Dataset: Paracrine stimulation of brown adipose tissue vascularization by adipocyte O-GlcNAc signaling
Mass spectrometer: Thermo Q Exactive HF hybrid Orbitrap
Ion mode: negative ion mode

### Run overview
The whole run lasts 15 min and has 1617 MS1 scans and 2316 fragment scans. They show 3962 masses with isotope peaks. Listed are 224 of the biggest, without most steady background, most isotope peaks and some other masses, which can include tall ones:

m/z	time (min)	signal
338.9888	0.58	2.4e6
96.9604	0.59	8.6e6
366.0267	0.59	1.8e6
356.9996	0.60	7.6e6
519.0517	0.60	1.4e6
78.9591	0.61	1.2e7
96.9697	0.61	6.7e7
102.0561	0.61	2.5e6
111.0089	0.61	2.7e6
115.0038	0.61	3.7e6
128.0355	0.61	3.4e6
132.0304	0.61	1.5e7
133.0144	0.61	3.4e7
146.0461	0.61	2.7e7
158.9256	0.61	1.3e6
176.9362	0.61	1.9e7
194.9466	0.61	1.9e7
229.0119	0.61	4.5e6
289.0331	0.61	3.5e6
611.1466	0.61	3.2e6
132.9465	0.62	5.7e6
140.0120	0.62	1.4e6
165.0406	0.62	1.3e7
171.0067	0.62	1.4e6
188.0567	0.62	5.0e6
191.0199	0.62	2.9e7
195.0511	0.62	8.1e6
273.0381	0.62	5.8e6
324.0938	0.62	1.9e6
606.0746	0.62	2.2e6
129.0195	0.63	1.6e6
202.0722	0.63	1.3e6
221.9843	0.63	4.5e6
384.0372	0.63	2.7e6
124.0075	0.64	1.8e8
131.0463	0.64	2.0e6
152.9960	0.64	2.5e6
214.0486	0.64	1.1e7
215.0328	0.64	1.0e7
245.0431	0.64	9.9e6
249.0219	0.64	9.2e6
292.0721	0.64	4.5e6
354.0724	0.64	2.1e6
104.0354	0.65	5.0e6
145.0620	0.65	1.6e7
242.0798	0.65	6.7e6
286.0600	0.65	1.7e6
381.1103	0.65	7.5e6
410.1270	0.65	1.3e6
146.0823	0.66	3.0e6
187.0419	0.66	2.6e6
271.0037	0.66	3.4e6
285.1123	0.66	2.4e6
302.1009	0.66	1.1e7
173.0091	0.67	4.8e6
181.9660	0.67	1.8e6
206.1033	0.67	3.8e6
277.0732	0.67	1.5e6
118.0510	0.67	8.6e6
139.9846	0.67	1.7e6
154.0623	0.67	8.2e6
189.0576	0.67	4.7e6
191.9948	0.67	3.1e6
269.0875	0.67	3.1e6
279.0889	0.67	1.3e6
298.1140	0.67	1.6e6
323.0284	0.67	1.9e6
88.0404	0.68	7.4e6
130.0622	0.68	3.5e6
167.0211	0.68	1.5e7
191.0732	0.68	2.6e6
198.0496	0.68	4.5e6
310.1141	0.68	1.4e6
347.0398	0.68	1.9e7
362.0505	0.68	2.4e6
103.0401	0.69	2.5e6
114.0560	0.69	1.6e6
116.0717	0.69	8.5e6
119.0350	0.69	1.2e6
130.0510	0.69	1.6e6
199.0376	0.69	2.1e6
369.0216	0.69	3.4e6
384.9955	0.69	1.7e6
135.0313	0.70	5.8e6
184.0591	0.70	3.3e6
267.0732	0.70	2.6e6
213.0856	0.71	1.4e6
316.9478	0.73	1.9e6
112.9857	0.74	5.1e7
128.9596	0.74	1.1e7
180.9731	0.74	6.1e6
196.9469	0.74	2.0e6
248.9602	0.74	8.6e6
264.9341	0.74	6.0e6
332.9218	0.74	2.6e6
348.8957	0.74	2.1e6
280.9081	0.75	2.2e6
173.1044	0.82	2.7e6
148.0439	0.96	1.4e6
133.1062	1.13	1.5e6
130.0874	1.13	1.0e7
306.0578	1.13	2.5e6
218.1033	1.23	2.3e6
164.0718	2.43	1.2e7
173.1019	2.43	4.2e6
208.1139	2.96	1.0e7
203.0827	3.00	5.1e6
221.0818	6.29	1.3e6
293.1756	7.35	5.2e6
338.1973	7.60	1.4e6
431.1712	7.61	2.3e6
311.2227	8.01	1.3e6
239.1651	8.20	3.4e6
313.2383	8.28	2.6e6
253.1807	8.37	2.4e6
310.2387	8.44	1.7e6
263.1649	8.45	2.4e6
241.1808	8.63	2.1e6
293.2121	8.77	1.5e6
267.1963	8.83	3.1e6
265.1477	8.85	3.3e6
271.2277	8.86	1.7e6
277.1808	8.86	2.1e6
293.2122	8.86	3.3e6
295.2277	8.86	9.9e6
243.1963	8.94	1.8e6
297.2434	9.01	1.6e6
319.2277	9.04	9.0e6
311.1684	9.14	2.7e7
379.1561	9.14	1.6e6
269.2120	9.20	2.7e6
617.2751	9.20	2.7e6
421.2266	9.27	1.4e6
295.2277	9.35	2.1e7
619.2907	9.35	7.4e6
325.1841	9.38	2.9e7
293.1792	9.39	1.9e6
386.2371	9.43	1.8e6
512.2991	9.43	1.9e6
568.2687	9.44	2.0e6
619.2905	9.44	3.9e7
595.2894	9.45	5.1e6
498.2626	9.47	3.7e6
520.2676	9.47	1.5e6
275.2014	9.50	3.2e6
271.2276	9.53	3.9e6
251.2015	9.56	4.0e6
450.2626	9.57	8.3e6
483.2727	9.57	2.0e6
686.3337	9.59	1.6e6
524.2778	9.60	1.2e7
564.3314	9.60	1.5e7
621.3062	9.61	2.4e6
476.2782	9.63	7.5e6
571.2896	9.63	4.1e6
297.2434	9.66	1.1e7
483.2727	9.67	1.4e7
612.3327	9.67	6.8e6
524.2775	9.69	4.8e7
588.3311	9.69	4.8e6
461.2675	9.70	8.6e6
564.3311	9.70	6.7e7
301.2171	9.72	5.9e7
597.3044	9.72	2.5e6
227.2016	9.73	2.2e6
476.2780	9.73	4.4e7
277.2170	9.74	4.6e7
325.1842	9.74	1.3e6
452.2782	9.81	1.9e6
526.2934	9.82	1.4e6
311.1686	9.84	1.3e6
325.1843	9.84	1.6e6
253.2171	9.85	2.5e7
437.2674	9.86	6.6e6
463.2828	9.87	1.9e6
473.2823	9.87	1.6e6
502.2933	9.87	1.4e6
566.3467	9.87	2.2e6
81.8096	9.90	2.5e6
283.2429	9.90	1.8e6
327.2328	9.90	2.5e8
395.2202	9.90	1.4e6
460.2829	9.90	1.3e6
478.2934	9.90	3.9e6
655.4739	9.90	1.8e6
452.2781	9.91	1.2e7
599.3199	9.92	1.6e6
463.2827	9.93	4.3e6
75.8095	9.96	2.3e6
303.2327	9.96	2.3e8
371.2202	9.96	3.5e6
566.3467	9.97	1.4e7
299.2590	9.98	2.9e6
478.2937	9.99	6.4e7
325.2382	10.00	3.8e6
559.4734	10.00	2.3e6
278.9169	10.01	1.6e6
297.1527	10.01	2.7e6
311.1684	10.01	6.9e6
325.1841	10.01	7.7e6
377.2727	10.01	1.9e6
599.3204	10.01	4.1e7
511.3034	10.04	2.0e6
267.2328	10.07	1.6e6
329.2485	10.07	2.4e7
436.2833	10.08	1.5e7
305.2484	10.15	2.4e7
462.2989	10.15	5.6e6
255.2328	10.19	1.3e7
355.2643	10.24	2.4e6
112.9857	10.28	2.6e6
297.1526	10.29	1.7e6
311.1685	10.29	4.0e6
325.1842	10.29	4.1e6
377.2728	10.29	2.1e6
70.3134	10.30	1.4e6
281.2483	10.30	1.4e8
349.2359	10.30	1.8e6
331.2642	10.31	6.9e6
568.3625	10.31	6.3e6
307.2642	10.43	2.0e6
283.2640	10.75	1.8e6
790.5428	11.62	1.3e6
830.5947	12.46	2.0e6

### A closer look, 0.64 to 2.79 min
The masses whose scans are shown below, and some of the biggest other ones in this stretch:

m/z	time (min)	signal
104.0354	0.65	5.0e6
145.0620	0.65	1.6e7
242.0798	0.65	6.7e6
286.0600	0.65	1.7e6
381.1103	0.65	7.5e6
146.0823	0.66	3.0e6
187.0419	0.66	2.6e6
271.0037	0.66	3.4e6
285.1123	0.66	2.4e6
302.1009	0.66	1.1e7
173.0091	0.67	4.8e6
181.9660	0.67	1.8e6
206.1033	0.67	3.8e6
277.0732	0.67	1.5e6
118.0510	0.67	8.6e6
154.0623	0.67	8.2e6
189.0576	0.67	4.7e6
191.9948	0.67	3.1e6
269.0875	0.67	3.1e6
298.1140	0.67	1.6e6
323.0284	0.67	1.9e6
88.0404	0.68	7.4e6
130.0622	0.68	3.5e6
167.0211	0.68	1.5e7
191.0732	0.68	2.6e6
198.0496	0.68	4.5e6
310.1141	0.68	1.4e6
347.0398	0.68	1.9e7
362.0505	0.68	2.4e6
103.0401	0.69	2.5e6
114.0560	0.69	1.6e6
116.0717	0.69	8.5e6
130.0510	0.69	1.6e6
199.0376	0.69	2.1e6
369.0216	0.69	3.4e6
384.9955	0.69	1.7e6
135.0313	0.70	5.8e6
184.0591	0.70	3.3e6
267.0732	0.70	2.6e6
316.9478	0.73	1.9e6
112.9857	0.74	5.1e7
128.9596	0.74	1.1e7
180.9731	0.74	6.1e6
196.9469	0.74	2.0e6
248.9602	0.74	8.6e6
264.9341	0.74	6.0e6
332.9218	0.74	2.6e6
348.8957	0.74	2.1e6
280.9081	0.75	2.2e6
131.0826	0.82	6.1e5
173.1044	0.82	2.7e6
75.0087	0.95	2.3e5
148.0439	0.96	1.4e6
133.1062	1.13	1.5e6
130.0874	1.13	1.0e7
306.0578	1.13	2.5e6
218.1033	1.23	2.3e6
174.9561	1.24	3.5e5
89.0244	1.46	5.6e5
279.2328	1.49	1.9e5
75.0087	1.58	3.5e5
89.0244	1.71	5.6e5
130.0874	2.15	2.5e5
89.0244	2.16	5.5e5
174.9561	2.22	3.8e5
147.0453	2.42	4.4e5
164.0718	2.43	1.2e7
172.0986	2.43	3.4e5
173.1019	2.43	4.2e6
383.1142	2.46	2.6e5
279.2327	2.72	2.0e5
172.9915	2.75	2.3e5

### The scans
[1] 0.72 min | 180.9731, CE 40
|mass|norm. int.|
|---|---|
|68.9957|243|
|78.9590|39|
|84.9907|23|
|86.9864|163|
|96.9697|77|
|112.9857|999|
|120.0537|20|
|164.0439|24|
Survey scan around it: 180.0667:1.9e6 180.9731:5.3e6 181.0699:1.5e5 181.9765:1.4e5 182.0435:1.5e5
[M-H+HCOONa]- of C2HF3O2, probably Trifluoroacetic acid, O=C(O)C(F)(F)F. This ion alone may not settle the call. (p = 0.77).
Assigned peaks:
- 68.9957: CF3-
- 86.9864: CHFNaO2- (C2F2O2 lost)
- 112.9857: C2F3O2- (CHNaO2 lost)

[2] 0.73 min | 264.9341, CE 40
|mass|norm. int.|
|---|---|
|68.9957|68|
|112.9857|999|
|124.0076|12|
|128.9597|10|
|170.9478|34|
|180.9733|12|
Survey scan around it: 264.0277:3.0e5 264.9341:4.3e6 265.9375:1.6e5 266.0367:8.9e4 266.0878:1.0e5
Probably not a sample metabolite as such: salt cluster ion, C4H4O8Na2K-. (p = 0.96)

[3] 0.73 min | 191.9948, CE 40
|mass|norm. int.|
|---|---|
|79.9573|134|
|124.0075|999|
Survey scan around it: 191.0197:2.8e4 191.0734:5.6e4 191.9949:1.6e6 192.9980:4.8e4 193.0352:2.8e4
Taurine, NCCS(=O)(=O)O; C2H7NO3S, [M-H+HCOONa]-. No standard was run. (p = 0.90). Likely class: Organic sulfonic acids and derivatives. This ion alone may not settle the call.
Assigned peaks:
- 124.0075: C2H6NO3S- taurine

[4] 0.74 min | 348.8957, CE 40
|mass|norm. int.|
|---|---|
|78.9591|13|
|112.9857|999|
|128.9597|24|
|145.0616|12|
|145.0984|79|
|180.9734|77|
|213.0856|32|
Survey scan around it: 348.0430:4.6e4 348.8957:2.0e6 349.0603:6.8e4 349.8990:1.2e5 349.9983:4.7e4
Probably not a sample metabolite as such: salt cluster ion, C5H3O8F3NaK2-. (p = 0.91)

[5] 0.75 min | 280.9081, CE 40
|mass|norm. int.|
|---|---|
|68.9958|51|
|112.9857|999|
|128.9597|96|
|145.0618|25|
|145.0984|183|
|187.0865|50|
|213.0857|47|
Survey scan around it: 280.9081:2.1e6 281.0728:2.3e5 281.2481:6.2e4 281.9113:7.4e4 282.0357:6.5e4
Probably not a sample metabolite as such: salt cluster ion, C4H4O8NaK2-. (p = 0.94)

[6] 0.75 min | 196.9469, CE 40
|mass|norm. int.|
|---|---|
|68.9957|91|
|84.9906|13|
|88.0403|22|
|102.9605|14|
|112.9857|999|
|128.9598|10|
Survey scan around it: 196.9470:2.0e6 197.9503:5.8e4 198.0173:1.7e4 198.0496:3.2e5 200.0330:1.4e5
Probably not a sample metabolite as such: salt cluster ion, C3H3O6NaK-. (p = 0.97)

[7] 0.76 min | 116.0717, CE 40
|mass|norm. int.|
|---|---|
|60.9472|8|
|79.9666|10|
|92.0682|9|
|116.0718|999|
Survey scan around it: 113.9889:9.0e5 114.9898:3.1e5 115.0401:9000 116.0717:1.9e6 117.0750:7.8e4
Ion formula C5H10NO2-; adduct and structure open.

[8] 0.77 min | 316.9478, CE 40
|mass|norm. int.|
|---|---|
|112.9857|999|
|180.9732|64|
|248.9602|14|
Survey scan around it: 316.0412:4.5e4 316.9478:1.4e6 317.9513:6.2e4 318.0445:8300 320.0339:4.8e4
Probably not a sample metabolite as such: salt cluster ion, C5HO6F6Na2-. (p = 0.95)

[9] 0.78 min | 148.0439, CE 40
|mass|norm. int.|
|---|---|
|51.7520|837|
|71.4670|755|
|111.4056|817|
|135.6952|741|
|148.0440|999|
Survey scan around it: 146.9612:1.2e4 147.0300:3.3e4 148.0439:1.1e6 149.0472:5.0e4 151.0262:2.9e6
Best ion formula, uncertain: C5H10NO2S-. A better scan would help confirm this. Some main peaks are unassigned, so the spectrum may be mixed.

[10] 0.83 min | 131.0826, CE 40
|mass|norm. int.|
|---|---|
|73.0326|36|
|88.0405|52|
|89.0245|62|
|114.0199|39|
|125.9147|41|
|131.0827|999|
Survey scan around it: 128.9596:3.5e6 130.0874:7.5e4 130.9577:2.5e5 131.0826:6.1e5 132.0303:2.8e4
Best ion formula, uncertain: C5H11N2O2-.

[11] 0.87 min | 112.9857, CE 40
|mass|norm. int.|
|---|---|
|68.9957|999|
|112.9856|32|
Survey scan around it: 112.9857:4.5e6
Comes out with scan 1, and the two masses fit one molecule, C2HF3O2, as [M-H+HCOONa]- there and [M-H]- here. So this ion is probably C2F3O2-.
Assigned peaks:
- 68.9957: CF3- (CO2 lost)
- 112.9856: C2F3O2- precursor

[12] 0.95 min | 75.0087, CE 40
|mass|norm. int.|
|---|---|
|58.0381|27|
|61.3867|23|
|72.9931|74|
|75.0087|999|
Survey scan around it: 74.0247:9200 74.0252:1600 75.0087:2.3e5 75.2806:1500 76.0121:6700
Ion formula C2H3O3-; adduct and structure open.

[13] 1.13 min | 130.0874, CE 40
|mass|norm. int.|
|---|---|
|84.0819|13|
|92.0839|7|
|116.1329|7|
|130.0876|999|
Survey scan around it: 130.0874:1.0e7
Ion formula C6H12NO2-; adduct and structure open.

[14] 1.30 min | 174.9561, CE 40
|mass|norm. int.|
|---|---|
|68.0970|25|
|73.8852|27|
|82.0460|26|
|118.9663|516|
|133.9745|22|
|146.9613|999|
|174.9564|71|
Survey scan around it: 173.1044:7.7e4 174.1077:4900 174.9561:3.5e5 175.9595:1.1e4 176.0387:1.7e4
Probably not a sample metabolite as such: calcium adduct ion, CaC3H3O6-. A better scan would help confirm this. (p = 0.87)

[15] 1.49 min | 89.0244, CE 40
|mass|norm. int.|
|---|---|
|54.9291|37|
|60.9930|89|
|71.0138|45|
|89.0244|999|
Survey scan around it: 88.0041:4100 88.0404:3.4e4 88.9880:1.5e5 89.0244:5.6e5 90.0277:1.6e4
C3H5O3-; most likely C3H6O3 as [M-H]-. No structure assigned. (p = 0.87).
Candidates for C3H6O3 [M-H]-, with the chance of each:
- Dihydroxyacetone, O=C(CO)CO (15%)
- other (85%)
Assigned peaks:
- 60.9930: CHO3- (C2H4 lost)
- 71.0138: C3H3O2- (H2O lost)
- 89.0244: C3H5O3- precursor

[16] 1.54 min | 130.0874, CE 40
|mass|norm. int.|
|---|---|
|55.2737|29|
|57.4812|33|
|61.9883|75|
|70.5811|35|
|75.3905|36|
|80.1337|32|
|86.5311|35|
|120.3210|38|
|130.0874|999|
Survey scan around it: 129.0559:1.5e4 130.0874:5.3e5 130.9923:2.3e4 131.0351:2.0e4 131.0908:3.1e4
Ion formula C6H12NO2-; adduct and structure open. A better scan would help confirm this.

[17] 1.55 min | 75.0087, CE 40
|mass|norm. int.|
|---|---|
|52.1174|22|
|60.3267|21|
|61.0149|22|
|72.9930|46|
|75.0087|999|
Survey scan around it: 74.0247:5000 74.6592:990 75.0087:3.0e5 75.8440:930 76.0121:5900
Ion formula C2H3O3-; adduct and structure open. A better scan would help confirm this.

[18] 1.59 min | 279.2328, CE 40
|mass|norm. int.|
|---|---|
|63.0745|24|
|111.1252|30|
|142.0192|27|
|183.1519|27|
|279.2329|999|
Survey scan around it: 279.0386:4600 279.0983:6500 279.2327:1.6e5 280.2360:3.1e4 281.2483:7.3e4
Best ion formula, uncertain: C18H31O2-.

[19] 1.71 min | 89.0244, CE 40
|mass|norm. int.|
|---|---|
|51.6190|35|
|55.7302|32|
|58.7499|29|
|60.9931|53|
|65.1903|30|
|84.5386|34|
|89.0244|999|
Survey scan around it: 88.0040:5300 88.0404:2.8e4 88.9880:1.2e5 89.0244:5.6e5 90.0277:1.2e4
Ion formula C3H5O3-; adduct and structure open. A better scan would help confirm this.

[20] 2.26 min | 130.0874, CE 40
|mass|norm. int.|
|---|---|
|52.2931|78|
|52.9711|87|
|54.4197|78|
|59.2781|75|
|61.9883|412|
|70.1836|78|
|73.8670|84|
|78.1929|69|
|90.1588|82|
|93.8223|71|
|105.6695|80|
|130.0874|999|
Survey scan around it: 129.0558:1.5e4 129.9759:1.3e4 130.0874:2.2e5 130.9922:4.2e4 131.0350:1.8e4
Ion formula C6H12NO2-; adduct and structure open. A better scan would help confirm this.

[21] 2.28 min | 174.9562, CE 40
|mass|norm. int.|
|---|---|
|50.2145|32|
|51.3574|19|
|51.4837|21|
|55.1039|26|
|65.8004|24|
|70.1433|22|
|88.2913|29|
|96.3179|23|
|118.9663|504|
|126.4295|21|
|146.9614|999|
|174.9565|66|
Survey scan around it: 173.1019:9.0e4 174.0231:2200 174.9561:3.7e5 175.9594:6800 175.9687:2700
Reads as inorganic or metal-containing ion. A better scan would help confirm this. (p = 0.75)

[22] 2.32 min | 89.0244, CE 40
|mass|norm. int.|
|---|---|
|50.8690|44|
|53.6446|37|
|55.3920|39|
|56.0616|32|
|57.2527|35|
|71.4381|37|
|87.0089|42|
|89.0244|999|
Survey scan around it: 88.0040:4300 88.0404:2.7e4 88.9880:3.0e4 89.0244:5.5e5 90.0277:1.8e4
C3H5O3-; most likely C3H6O3 as [M-H]-. No structure assigned.

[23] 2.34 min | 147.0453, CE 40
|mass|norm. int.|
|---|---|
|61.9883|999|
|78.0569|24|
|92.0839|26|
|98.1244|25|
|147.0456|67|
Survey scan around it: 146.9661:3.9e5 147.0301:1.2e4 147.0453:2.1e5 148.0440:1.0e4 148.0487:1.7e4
Best ion formula, uncertain: C9H7O2-. Some main peaks are unassigned, so the spectrum may be mixed. The spectrum may be mixed.

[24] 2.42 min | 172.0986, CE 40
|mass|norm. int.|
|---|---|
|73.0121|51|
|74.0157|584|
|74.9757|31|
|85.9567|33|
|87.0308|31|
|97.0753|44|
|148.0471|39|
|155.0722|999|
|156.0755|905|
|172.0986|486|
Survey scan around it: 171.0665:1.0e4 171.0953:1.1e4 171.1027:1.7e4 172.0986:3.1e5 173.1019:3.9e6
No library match. Formula: undetermined. Mass differences fit NH3 to 155.0722.

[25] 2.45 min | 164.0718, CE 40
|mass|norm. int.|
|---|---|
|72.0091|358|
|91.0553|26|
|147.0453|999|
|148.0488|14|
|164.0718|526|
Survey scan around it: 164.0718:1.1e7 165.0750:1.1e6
Phenylalanine, NC(Cc1ccccc1)C(=O)O; C9H11NO2, [M-H]-. No standard was run. (p = 0.97). Likely class: Carboxylic acids and derivatives.
Candidates for C9H11NO2 [M-H]-, with the chance of each:
- Phenylalanine, NC(Cc1ccccc1)C(=O)O (97%)
- other (3%)
Assigned peaks:
- 72.0091: C2H2NO2- (C7H8 lost)
- 147.0453: C9H7O2- (NH3 lost)
- 164.0718: C9H10NO2- precursor

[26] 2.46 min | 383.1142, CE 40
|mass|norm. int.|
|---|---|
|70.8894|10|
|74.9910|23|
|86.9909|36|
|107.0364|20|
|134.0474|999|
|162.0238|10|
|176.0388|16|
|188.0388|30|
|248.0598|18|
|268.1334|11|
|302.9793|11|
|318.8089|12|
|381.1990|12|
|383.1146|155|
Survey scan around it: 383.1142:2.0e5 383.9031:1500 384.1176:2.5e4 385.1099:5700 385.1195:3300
Neutral formula C14H20N6O5S ([M-H]-); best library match S-adenosylhomocysteine, SMILES Nc1ncnc2c1ncn2C1OC(CSCCC(N)C(=O)O)C(O)C1O. Class: 5-deoxyribonucleosides.
Assigned peaks:
- 74.9910: C2H3OS-
- 86.9909: C3H3OS-
- 107.0364: C4H3N4-
- 134.0474: C5H4N5- deprotonated adenine
- 176.0388: C6H10NO3S-
- 188.0388: C7H10NO3S-
- 383.1146: C14H19N6O5S- precursor

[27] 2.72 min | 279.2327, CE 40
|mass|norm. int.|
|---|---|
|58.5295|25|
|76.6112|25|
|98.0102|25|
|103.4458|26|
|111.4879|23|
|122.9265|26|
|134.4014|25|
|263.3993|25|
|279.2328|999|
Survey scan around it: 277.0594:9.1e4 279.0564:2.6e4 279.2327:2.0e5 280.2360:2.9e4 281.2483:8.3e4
Best ion formula, uncertain: C18H31O2-. A better scan would help confirm this.

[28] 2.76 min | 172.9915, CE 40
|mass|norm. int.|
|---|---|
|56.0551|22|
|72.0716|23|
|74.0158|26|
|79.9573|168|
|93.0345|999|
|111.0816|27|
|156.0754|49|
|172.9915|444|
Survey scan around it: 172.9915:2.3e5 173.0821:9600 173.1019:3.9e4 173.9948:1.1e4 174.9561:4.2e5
Phenylsulfate, O=S(=O)(O)Oc1ccccc1; C6H6O4S, [M-H]-. No standard was run. (p = 0.90). Likely class: Organic sulfuric acids and derivatives.
Candidates for C6H6O4S [M-H]-, with the chance of each:
- Phenylsulfate, O=S(=O)(O)Oc1ccccc1 (90%)
- other (10%)
Assigned peaks:
- 93.0345: C6H5O- (SO3 lost)
- 172.9915: C6H5O4S- precursor

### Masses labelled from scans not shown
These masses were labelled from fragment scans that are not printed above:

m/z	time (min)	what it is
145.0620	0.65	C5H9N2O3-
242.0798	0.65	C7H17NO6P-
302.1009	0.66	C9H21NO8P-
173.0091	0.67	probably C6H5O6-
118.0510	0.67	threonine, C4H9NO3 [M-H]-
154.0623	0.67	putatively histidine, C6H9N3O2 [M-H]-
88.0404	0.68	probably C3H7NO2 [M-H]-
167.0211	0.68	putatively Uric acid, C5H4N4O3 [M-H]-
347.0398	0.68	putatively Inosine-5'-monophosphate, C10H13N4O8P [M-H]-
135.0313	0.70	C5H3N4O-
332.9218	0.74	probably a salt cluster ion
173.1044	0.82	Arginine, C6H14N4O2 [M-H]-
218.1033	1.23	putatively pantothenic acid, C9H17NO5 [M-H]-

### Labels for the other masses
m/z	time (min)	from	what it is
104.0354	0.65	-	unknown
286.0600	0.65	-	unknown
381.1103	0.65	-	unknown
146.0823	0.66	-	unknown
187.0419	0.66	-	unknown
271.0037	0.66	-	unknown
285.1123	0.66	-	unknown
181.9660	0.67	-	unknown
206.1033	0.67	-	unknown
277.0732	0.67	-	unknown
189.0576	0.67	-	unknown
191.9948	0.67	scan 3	likely Taurine, C2H7NO3S [M-H+HCOONa]-
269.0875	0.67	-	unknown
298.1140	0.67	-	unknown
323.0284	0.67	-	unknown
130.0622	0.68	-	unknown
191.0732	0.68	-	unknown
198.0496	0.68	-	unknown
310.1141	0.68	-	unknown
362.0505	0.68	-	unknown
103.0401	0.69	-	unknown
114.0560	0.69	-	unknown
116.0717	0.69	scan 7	probably C5H10NO2-
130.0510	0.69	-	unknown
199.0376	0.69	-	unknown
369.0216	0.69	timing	probably [M+Na-2H]- of the molecule that gives 347.0398 (putatively Inosine-5'-monophosphate)
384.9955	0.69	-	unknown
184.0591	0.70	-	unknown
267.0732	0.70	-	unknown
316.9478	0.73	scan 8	probably a salt cluster ion
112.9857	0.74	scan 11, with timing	probably [M-H]- of the molecule that gives 180.9731 (likely Trifluoroacetic acid), usually a lab contaminant
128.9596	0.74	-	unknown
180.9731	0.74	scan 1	likely Trifluoroacetic acid, C2HF3O2 [M-H+HCOONa]-, usually a lab contaminant
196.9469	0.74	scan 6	probably a salt cluster ion
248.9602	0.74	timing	probably [2M+Na-2H]- of the molecule that gives 180.9731 (likely Trifluoroacetic acid), usually a lab contaminant
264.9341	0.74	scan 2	probably a salt cluster ion
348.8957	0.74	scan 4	probably a salt cluster ion
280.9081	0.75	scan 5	probably a salt cluster ion
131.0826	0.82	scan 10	tentatively C5H11N2O2-
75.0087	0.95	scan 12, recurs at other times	probably C2H3O3- (perhaps background, or a peak's tail)
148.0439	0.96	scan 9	tentatively C5H10NO2S- (the spectrum may be mixed)
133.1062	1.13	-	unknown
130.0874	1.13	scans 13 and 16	probably C6H12NO2-
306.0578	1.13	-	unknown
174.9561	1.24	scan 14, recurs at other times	probably a calcium adduct ion (perhaps background, or a peak's tail)
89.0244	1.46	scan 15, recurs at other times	probably C3H6O3 [M-H]- (perhaps background, or a peak's tail)
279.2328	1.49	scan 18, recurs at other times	tentatively C18H31O2- (perhaps background, or a peak's tail)
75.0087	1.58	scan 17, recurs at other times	probably C2H3O3- (perhaps background, or a peak's tail)
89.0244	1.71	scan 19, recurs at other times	probably C3H5O3- (perhaps background, or a peak's tail)
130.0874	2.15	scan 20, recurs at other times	probably C6H12NO2- (perhaps background, or a peak's tail)
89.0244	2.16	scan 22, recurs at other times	probably C3H6O3 [M-H]- (perhaps background, or a peak's tail)
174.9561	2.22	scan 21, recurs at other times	probably an inorganic or metal-containing ion (perhaps background, or a peak's tail)
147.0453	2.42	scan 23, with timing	C9H7O2-, probably an in-source fragment of the molecule that gives 164.0718 (Phenylalanine)
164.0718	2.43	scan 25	Phenylalanine, C9H11NO2 [M-H]-
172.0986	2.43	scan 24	unknown
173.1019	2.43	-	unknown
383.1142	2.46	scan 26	putatively S-adenosylhomocysteine, C14H20N6O5S [M-H]-
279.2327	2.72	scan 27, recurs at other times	tentatively C18H31O2- (perhaps background, or a peak's tail)
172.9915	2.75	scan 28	Phenylsulfate, C6H6O4S [M-H]-

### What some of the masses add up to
- At 0.68 min, 2 masses probably come from one molecule, putatively Inosine-5'-monophosphate (C10H13N4O8P): 347.0398 [M-H]- and 369.0216 [M+Na-2H]-.
- At 0.74 min, 3 masses probably come from one molecule, likely Trifluoroacetic acid (C2HF3O2), usually a lab contaminant: 180.9731 [M-H+HCOONa]-, 112.9857 [M-H]- and 248.9602 [2M+Na-2H]-.
- At 2.43 min, 2 masses probably come from one molecule, Phenylalanine (C9H11NO2): 164.0718 [M-H]- and 147.0453 fragment.